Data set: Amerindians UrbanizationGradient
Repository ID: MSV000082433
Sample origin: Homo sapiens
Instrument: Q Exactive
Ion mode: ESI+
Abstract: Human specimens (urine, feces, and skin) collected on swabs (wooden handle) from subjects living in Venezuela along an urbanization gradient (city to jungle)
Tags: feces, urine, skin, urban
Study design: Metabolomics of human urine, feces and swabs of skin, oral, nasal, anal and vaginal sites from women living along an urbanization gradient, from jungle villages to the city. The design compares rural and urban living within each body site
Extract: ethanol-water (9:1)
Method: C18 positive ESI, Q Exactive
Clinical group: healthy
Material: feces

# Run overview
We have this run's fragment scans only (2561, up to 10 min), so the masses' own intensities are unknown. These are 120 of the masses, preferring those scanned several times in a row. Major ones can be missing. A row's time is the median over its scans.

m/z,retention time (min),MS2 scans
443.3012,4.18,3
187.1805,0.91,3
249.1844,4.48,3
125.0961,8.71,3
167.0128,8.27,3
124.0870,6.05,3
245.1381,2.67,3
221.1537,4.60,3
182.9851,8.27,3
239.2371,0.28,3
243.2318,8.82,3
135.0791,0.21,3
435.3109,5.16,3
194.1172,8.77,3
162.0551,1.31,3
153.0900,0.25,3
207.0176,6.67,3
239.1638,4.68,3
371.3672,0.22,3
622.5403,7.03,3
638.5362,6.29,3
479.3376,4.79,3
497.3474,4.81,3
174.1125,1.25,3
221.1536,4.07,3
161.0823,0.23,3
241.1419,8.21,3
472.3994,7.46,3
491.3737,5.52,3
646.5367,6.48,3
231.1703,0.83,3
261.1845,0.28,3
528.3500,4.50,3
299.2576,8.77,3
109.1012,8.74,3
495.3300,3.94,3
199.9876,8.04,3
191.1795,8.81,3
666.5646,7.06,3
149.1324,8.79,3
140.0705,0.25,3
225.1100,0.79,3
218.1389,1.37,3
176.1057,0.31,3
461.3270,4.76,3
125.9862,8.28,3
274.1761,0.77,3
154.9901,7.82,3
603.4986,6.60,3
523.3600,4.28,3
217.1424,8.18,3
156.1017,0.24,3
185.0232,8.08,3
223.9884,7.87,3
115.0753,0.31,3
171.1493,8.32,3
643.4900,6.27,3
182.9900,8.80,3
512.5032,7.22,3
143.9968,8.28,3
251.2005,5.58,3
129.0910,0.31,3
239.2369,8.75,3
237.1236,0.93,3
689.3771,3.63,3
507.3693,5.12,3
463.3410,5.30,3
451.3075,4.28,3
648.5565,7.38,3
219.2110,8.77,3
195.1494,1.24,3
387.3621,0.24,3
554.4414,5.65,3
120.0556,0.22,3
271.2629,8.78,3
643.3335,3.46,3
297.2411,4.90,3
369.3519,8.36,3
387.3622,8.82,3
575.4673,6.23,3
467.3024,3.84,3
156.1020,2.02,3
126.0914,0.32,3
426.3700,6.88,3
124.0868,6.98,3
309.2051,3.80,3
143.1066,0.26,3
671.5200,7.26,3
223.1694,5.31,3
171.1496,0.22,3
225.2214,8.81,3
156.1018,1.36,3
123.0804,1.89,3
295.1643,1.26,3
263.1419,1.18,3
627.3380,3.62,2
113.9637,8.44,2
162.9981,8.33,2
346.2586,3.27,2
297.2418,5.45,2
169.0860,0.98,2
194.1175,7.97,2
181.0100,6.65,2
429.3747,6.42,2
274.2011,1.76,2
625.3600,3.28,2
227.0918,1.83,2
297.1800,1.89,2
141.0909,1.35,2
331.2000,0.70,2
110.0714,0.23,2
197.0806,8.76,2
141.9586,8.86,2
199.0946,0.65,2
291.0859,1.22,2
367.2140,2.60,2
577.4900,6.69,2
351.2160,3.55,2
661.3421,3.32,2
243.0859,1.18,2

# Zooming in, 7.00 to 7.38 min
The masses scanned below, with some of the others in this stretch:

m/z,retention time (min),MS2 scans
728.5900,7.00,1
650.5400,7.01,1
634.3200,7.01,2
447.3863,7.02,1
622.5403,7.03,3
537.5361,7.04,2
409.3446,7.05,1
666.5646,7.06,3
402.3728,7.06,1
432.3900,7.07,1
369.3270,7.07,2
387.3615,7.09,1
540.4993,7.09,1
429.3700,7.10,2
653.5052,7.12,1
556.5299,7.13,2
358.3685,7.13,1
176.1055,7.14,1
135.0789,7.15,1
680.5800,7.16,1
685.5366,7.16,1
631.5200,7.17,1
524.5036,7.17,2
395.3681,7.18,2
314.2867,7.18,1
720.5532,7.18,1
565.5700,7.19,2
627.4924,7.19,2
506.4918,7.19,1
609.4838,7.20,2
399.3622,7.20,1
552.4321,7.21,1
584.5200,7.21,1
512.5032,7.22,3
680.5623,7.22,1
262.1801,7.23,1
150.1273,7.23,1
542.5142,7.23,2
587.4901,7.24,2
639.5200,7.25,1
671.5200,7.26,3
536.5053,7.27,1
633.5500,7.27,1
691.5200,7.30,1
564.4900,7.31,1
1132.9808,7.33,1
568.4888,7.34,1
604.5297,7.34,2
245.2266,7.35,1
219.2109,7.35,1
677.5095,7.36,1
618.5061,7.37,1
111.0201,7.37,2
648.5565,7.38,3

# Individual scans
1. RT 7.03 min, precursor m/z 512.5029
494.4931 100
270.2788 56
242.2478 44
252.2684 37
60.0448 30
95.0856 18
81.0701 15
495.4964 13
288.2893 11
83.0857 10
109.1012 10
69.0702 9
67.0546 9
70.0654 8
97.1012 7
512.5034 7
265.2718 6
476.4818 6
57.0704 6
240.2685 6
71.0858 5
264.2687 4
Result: C32H66NO3+; most likely C32H65NO3 as [M+H]+. No structure assigned. Class: Sphingolipids.
Peak assignments:
512.5034 precursor
494.4931 C32H64NO2+
476.4818 C32H62NO+
288.2893 C17H38NO2+
270.2788 C17H36NO+
264.2687 C18H34N+
252.2684 C17H34N+
242.2478 C15H32NO+
240.2685 C16H34N+
109.1012 C8H13+
97.1012 C7H13+
95.0856 C7H11+
83.0857 C6H11+
81.0701 C6H9+
71.0858 C5H11+
70.0654 C4H8N+
69.0702 C5H9+
67.0546 C5H7+
60.0448 C2H6NO+
57.0704 C4H9+

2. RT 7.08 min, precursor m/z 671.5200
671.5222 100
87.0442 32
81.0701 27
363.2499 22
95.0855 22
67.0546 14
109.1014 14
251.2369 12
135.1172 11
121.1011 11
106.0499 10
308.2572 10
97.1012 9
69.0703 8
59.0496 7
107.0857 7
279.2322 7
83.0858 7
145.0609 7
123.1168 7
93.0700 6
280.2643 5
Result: Tentative formulas, best first: C37H71N2O8+, score 0.12. Fragments with one fitting formula: 123.1168 C9H15+, 109.1014 C8H13+, 107.0857 C8H11+, 106.0499 C3H8NO3+, 97.1012 C7H13+, 95.0855 C7H11+, 93.0700 C7H9+, 87.0442 C4H7O2+, 83.0858 C6H11+, 81.0701 C6H9+, 69.0703 C5H9+, 67.0546 C5H7+, 59.0496 C3H7O+.

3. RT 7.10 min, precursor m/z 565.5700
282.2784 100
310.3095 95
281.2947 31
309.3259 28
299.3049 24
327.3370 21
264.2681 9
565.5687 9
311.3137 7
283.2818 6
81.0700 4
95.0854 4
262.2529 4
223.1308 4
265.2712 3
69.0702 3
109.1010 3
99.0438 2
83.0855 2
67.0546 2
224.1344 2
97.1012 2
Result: [M+H]+ of C36H72N2O2; probably N-[2-(hexadecanoylamino)ethyl]octadecanamide, CCCCCCCCCCCCCCCCCC(=O)NCCNC(=O)CCCCCCCCCCCCCCC or a near isomer. Class: Fatty Acyls.
Peak assignments:
565.5687 precursor
327.3370 C20H43N2O+
310.3095 C20H40NO+
309.3259 C20H41N2+
299.3049 C18H39N2O+
282.2784 C18H36NO+
281.2947 C18H37N2+
264.2681 C18H34N+
95.0854 C7H11+
81.0700 C6H9+

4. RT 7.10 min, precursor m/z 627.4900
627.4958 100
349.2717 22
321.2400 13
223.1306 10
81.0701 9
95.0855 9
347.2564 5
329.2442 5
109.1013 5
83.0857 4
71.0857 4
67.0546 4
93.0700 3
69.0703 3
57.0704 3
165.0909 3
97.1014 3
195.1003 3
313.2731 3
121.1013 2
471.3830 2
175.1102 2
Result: C38H68NaO5+; most likely C38H68O5 as [M+Na]+. No structure assigned.
Peak assignments:
627.4958 precursor
329.2442 C20H34NaO2+
321.2400 C18H34NaO3+
313.2731 C19H37O3+
223.1306 C11H20NaO3+
175.1102 C10H16NaO+
165.0909 C10H13O2+
109.1013 C8H13+
97.1014 C7H13+
95.0855 C7H11+
93.0700 C7H9+
83.0857 C6H11+
81.0701 C6H9+
71.0857 C5H11+
69.0703 C5H9+
67.0546 C5H7+
57.0704 C4H9+

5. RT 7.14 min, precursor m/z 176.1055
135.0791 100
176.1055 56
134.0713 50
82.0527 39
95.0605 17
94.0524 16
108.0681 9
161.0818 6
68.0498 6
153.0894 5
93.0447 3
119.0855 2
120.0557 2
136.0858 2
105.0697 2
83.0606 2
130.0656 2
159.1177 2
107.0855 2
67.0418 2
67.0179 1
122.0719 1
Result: Fragments with one fitting formula: 68.0498 C4H6N+.

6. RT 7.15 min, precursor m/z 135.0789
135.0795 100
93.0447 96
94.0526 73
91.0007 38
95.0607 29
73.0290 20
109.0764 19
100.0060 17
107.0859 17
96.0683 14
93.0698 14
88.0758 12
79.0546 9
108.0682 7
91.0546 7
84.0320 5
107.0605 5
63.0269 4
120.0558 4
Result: Fragments with one fitting formula: 107.0859 C8H11+, 107.0605 C6H7N2+, 95.0607 C5H7N2+, 93.0698 C7H9+, 93.0447 C5H5N2+, 91.0546 C7H7+, 79.0546 C6H7+, 73.0290 C3H5O2+.

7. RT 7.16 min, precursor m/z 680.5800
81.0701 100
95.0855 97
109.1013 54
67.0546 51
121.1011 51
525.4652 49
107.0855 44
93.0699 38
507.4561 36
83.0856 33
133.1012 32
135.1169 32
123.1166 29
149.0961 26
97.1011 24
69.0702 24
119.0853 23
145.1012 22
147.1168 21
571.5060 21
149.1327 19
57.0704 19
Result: Fragments with one fitting formula: 149.1327 C11H17+, 147.1168 C11H15+, 145.1012 C11H13+, 123.1166 C9H15+, 119.0853 C9H11+, 109.1013 C8H13+, 107.0855 C8H11+, 97.1011 C7H13+, 95.0855 C7H11+, 93.0699 C7H9+, 83.0856 C6H11+, 81.0701 C6H9+, 69.0702 C5H9+, 67.0546 C5H7+, 57.0704 C4H9+.

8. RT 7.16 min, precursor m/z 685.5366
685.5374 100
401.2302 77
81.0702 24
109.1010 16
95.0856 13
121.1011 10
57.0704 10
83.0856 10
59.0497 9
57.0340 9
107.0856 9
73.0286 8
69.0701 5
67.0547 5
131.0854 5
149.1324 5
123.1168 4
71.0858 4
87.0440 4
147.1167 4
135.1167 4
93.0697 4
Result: Tentative formulas, best first: C43H73O6+, score 0.21. Fragments with one fitting formula: 149.1324 C11H17+, 147.1167 C11H15+, 131.0854 C10H11+, 123.1168 C9H15+, 109.1010 C8H13+, 107.0856 C8H11+, 95.0856 C7H11+, 87.0440 C4H7O2+, 83.0856 C6H11+, 81.0702 C6H9+, 73.0286 C3H5O2+, 71.0858 C5H11+, 69.0701 C5H9+, 67.0547 C5H7+, 59.0497 C3H7O+, 57.0704 C4H9+, 57.0340 C3H5O+.

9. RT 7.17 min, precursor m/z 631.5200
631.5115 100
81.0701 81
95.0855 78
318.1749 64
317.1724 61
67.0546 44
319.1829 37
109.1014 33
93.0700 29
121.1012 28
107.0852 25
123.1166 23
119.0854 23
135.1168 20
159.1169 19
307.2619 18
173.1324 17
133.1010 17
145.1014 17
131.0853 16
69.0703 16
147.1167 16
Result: Fragments with one fitting formula: 173.1324 C13H17+, 159.1169 C12H15+, 147.1167 C11H15+, 145.1014 C11H13+, 131.0853 C10H11+, 123.1166 C9H15+, 119.0854 C9H11+, 109.1014 C8H13+, 107.0852 C8H11+, 95.0855 C7H11+, 93.0700 C7H9+, 81.0701 C6H9+, 69.0703 C5H9+, 67.0546 C5H7+.

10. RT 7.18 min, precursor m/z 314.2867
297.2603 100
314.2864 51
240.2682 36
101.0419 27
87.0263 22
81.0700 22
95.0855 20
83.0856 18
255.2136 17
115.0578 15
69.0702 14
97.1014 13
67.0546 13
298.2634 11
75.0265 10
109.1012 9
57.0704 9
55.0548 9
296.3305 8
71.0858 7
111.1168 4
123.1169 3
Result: Tentative formulas, best first: C19H40NS+, score 0.48. Mass differences fit NH3 to 297.2603, C3H9N to 255.2136. Fragments with one fitting formula: 109.1012 C8H13+, 97.1014 C7H13+, 95.0855 C7H11+, 83.0856 C6H11+, 81.0700 C6H9+, 71.0858 C5H11+, 69.0702 C5H9+, 67.0546 C5H7+, 57.0704 C4H9+, 55.0548 C4H7+.

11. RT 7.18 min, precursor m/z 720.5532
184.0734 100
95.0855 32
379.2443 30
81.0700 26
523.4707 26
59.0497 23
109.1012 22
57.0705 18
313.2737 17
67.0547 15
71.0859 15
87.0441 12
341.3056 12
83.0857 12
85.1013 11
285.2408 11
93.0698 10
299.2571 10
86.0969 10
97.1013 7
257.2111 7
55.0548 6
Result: Lipid: PC 31:0 (C39H78NO8P, [M+H]+).
Peak assignments:
523.4707 C33H63O4+
341.3056 C21H41O3+
313.2737 C19H37O3+
299.2571 C18H35O3+
285.2408 C17H33O3+
257.2111 C15H29O3+
184.0734 C5H15NO4P+
109.1012 C8H13+
97.1013 C7H13+
95.0855 C7H11+
93.0698 C7H9+
87.0441 C4H7O2+
86.0969 C5H12N+
85.1013 C6H13+
83.0857 C6H11+
81.0700 C6H9+
71.0859 C5H11+
67.0547 C5H7+
59.0497 C3H7O+
57.0705 C4H9+
55.0548 C4H7+

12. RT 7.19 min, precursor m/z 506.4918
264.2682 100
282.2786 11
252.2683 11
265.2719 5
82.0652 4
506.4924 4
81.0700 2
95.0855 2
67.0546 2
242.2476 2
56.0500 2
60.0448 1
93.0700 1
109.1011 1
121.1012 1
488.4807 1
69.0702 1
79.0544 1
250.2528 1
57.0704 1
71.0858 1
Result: The ion is C33H64NO2+. Class: Sphingolipids.
Peak assignments:
506.4924 precursor
282.2786 C18H36NO+
264.2682 C18H34N+
252.2683 C17H34N+
82.0652 C5H8N+

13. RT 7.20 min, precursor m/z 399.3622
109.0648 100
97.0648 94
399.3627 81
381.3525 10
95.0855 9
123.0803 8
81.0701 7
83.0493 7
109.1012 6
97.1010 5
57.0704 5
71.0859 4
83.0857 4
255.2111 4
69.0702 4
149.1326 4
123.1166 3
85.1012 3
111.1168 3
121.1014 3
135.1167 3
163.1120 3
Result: Tentatively campest-4-en-3-one, CC(C)C(C)CCC(C)C1CCC2C3CCC4=CC(=O)CCC4(C)C3CCC12C (C28H46O, [M+H]+). Class: Steroids and steroid derivatives.
Peak assignments:
399.3627 precursor
381.3525 C28H45+
255.2111 C19H27+
123.0803 C8H11O+
109.1012 C8H13+
109.0648 C7H9O+
97.1010 C7H13+
97.0648 C6H9O+
95.0855 C7H11+
83.0857 C6H11+
83.0493 C5H7O+
81.0701 C6H9+
71.0859 C5H11+
57.0704 C4H9+
Structure candidates for C28H46O [M+H]+, most likely first:
campest-4-en-3-one, CC(C)C(C)CCC(C)C1CCC2C3CCC4=CC(=O)CCC4(C)C3CCC12C, p=70%
CCC(C)CCCC(C)C1CCC2C3CCC4=CC(=O)CCC4(C)C3CCC12C, p=3%
something else, p=27%

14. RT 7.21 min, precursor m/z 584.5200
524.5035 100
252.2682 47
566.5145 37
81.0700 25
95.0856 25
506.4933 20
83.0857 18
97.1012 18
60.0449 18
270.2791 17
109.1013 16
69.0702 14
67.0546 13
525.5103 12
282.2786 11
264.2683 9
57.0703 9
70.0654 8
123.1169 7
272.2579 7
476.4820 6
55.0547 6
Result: C35H70NO5+; most likely C35H69NO5 as [M+H]+. No structure assigned.
Peak assignments:
566.5145 C35H68NO4+
524.5035 C33H66NO3+
506.4933 C33H64NO2+
476.4820 C32H62NO+
282.2786 C18H36NO+
272.2579 C16H34NO2+
270.2791 C17H36NO+
264.2683 C18H34N+
252.2682 C17H34N+
123.1169 C9H15+
109.1013 C8H13+
97.1012 C7H13+
95.0856 C7H11+
83.0857 C6H11+
81.0700 C6H9+
70.0654 C4H8N+
69.0702 C5H9+
67.0546 C5H7+
60.0449 C2H6NO+
57.0703 C4H9+
55.0547 C4H7+

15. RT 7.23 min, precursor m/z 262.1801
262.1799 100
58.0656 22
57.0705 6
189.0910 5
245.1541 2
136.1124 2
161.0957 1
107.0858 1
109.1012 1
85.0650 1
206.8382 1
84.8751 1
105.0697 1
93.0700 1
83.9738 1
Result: The ion is C16H24NO2+.
Peak assignments:
262.1799 precursor
245.1541 C16H21O2+
189.0910 C12H13O2+
161.0957 C11H13O+
136.1124 C9H14N+
109.1012 C8H13+
107.0858 C8H11+
85.0650 C5H9O+
58.0656 C3H8N+
57.0705 C4H9+

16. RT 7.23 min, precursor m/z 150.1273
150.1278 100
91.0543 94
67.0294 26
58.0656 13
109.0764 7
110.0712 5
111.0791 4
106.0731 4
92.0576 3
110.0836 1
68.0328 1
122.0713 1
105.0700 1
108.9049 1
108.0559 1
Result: The ion is C10H16N+. Class: Benzene and substituted derivatives.
Peak assignments:
150.1278 precursor
91.0543 C7H7+
58.0656 C3H8N+

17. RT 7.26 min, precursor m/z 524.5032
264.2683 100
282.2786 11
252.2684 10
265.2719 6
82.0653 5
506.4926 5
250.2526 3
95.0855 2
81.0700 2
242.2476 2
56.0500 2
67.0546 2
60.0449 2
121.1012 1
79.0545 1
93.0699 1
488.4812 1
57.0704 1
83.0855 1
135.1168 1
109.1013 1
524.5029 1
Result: Fragments are those of a ceramide. Mass fits Cer 18:1;O2/15:0, C33H65NO3, as [M+H]+.
Peak assignments:
524.5029 precursor
506.4926 C33H64NO2+
282.2786 C18H36NO+
264.2683 C18H34N+
252.2684 C17H34N+
82.0653 C5H8N+

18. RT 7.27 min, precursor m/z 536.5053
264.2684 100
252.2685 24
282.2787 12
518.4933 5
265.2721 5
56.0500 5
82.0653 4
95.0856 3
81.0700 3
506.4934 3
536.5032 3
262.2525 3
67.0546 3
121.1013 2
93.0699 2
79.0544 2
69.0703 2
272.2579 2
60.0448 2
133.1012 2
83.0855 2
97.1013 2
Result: ceramide; Cer 18:1;O2/16:1; C34H65NO3; [M+H]+.
Peak assignments:
536.5032 precursor
518.4933 C34H64NO2+
282.2787 C18H36NO+
264.2684 C18H34N+
252.2685 C17H34N+
56.0500 C3H6N+

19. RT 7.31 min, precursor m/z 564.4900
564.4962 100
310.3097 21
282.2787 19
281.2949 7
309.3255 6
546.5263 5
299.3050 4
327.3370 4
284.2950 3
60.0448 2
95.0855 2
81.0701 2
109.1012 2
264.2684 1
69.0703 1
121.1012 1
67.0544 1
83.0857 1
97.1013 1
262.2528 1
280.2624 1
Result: Tentative formulas, best first: C37H62N3O+, score 0.10. Fragments with one fitting formula: 109.1012 C8H13+, 95.0855 C7H11+, 81.0701 C6H9+, 60.0448 C2H6NO+.

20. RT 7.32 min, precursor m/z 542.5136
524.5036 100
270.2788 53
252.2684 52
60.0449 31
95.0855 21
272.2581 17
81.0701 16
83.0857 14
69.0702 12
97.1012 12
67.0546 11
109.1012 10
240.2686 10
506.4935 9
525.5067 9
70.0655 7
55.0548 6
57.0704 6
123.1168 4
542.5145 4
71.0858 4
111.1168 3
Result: C33H68NO4+; most likely C33H67NO4 as [M+H]+. No structure assigned. Class: Sphingolipids.
Peak assignments:
542.5145 precursor
524.5036 C33H66NO3+
506.4935 C33H64NO2+
272.2581 C16H34NO2+
270.2788 C17H36NO+
252.2684 C17H34N+
240.2686 C16H34N+
123.1168 C9H15+
109.1012 C8H13+
97.1012 C7H13+
95.0855 C7H11+
83.0857 C6H11+
81.0701 C6H9+
70.0655 C4H8N+
69.0702 C5H9+
67.0546 C5H7+
60.0449 C2H6NO+
57.0704 C4H9+
55.0548 C4H7+

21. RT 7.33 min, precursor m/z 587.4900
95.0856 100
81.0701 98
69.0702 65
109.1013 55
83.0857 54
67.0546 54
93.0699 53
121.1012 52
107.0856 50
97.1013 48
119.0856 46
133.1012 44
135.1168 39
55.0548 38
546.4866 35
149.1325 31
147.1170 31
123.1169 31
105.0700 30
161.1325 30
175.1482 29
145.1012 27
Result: Fragments with one fitting formula: 161.1325 C12H17+, 149.1325 C11H17+, 147.1170 C11H15+, 145.1012 C11H13+, 123.1169 C9H15+, 119.0856 C9H11+, 109.1013 C8H13+, 107.0856 C8H11+, 105.0700 C8H9+, 97.1013 C7H13+, 95.0856 C7H11+, 93.0699 C7H9+, 83.0857 C6H11+, 81.0701 C6H9+, 69.0702 C5H9+, 67.0546 C5H7+, 55.0548 C4H7+.

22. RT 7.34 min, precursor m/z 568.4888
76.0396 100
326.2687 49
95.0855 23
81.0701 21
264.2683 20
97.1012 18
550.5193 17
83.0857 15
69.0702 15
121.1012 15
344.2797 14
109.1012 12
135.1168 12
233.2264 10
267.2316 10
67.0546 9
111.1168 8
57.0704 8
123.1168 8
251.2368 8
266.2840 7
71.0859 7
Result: C34H66NO5+; most likely C34H65NO5 as [M+H]+. No structure assigned. Class: Carboxylic acids and derivatives.
Peak assignments:
344.2797 C19H38NO4+
326.2687 C19H36NO3+
267.2316 C17H31O2+
266.2840 C18H36N+
264.2683 C18H34N+
251.2368 C17H31O+
233.2264 C17H29+
123.1168 C9H15+
111.1168 C8H15+
109.1012 C8H13+
97.1012 C7H13+
95.0855 C7H11+
83.0857 C6H11+
81.0701 C6H9+
76.0396 C2H6NO2+
71.0859 C5H11+
69.0702 C5H9+
67.0546 C5H7+
57.0704 C4H9+
Structure candidates for C34H65NO5 [M+H]+, most likely first:
CC(C)CCCCCCCCCCCC(=O)OC(CCCCCCCCCCCC(C)C)CC(=O)NCC(=O)O, p=48%
something else, p=52%

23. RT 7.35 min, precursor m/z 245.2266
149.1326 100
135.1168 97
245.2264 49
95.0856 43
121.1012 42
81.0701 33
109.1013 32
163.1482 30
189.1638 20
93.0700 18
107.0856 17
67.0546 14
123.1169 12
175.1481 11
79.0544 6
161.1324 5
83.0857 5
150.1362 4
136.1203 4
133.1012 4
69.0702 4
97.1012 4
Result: The ion is C18H29+.
Peak assignments:
245.2264 precursor
189.1638 C14H21+
175.1481 C13H19+
163.1482 C12H19+
161.1324 C12H17+
149.1326 C11H17+
123.1169 C9H15+
109.1013 C8H13+
107.0856 C8H11+
95.0856 C7H11+
93.0700 C7H9+
83.0857 C6H11+
81.0701 C6H9+
79.0544 C6H7+
67.0546 C5H7+

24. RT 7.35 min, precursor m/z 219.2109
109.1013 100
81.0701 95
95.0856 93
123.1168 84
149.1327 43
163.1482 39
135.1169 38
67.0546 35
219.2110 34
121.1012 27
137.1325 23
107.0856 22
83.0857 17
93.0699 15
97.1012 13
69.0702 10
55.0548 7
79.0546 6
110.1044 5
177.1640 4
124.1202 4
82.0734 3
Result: The ion is C16H27+.
Peak assignments:
219.2110 precursor
177.1640 C13H21+
163.1482 C12H19+
149.1327 C11H17+
137.1325 C10H17+
123.1168 C9H15+
109.1013 C8H13+
107.0856 C8H11+
97.1012 C7H13+
95.0856 C7H11+
93.0699 C7H9+
83.0857 C6H11+
81.0701 C6H9+
79.0546 C6H7+
69.0702 C5H9+
67.0546 C5H7+
55.0548 C4H7+

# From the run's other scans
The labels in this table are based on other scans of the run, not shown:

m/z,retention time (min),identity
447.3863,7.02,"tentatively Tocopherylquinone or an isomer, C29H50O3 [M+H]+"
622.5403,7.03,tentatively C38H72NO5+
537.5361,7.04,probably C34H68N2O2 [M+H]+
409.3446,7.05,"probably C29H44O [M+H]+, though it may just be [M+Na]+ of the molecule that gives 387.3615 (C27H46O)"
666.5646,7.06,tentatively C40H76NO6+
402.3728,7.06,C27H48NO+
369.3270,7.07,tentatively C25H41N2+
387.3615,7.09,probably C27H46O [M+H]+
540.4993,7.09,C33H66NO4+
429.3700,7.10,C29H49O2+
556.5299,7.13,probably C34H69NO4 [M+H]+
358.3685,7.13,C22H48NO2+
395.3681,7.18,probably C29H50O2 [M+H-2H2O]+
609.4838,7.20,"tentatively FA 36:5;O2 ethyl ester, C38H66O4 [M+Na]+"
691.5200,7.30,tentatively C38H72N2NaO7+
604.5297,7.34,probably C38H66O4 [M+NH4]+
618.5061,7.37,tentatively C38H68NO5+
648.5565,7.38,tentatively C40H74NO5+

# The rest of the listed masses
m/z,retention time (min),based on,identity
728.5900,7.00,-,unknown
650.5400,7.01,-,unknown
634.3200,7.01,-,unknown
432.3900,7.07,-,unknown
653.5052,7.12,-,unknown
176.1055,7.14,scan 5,unknown
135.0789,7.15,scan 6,unknown
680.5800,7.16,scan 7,unknown
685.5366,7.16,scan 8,unknown
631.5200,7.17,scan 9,unknown
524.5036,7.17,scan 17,"Cer 18:1;O2/15:0, C33H65NO3 [M+H]+"
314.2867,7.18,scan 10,unknown
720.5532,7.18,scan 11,"PC 31:0, C39H78NO8P [M+H]+"
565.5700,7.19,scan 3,"likely N-[2-(hexadecanoylamino)ethyl]octadecanamide or an isomer, C36H72N2O2 [M+H]+, usually a lab contaminant"
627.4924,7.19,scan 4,probably C38H68O5 [M+Na]+
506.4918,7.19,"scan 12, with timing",probably [M+H-H2O]+ of the molecule that gives 524.5036 (Cer 18:1;O2/15:0)
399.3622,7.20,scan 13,"tentatively campest-4-en-3-one, C28H46O [M+H]+"
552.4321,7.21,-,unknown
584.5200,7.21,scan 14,probably C35H69NO5 [M+H]+
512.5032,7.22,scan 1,probably C32H65NO3 [M+H]+
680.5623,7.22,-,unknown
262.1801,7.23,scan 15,C16H24NO2+
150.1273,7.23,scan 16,C10H16N+
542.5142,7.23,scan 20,probably C33H67NO4 [M+H]+
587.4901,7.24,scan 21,unknown
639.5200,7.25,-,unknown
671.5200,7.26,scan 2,unknown
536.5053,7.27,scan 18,"Cer 18:1;O2/16:1, C34H65NO3 [M+H]+"
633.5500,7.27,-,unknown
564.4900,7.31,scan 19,unknown
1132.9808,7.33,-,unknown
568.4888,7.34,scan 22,probably C34H65NO5 [M+H]+
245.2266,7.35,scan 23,C18H29+
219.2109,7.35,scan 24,C16H27+
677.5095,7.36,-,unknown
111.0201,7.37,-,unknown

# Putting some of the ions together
- At 7.17 min, 2 masses probably come from one molecule, Cer 18:1;O2/15:0 (C33H65NO3): 524.5036 [M+H]+ and 506.4918 [M+H-H2O]+.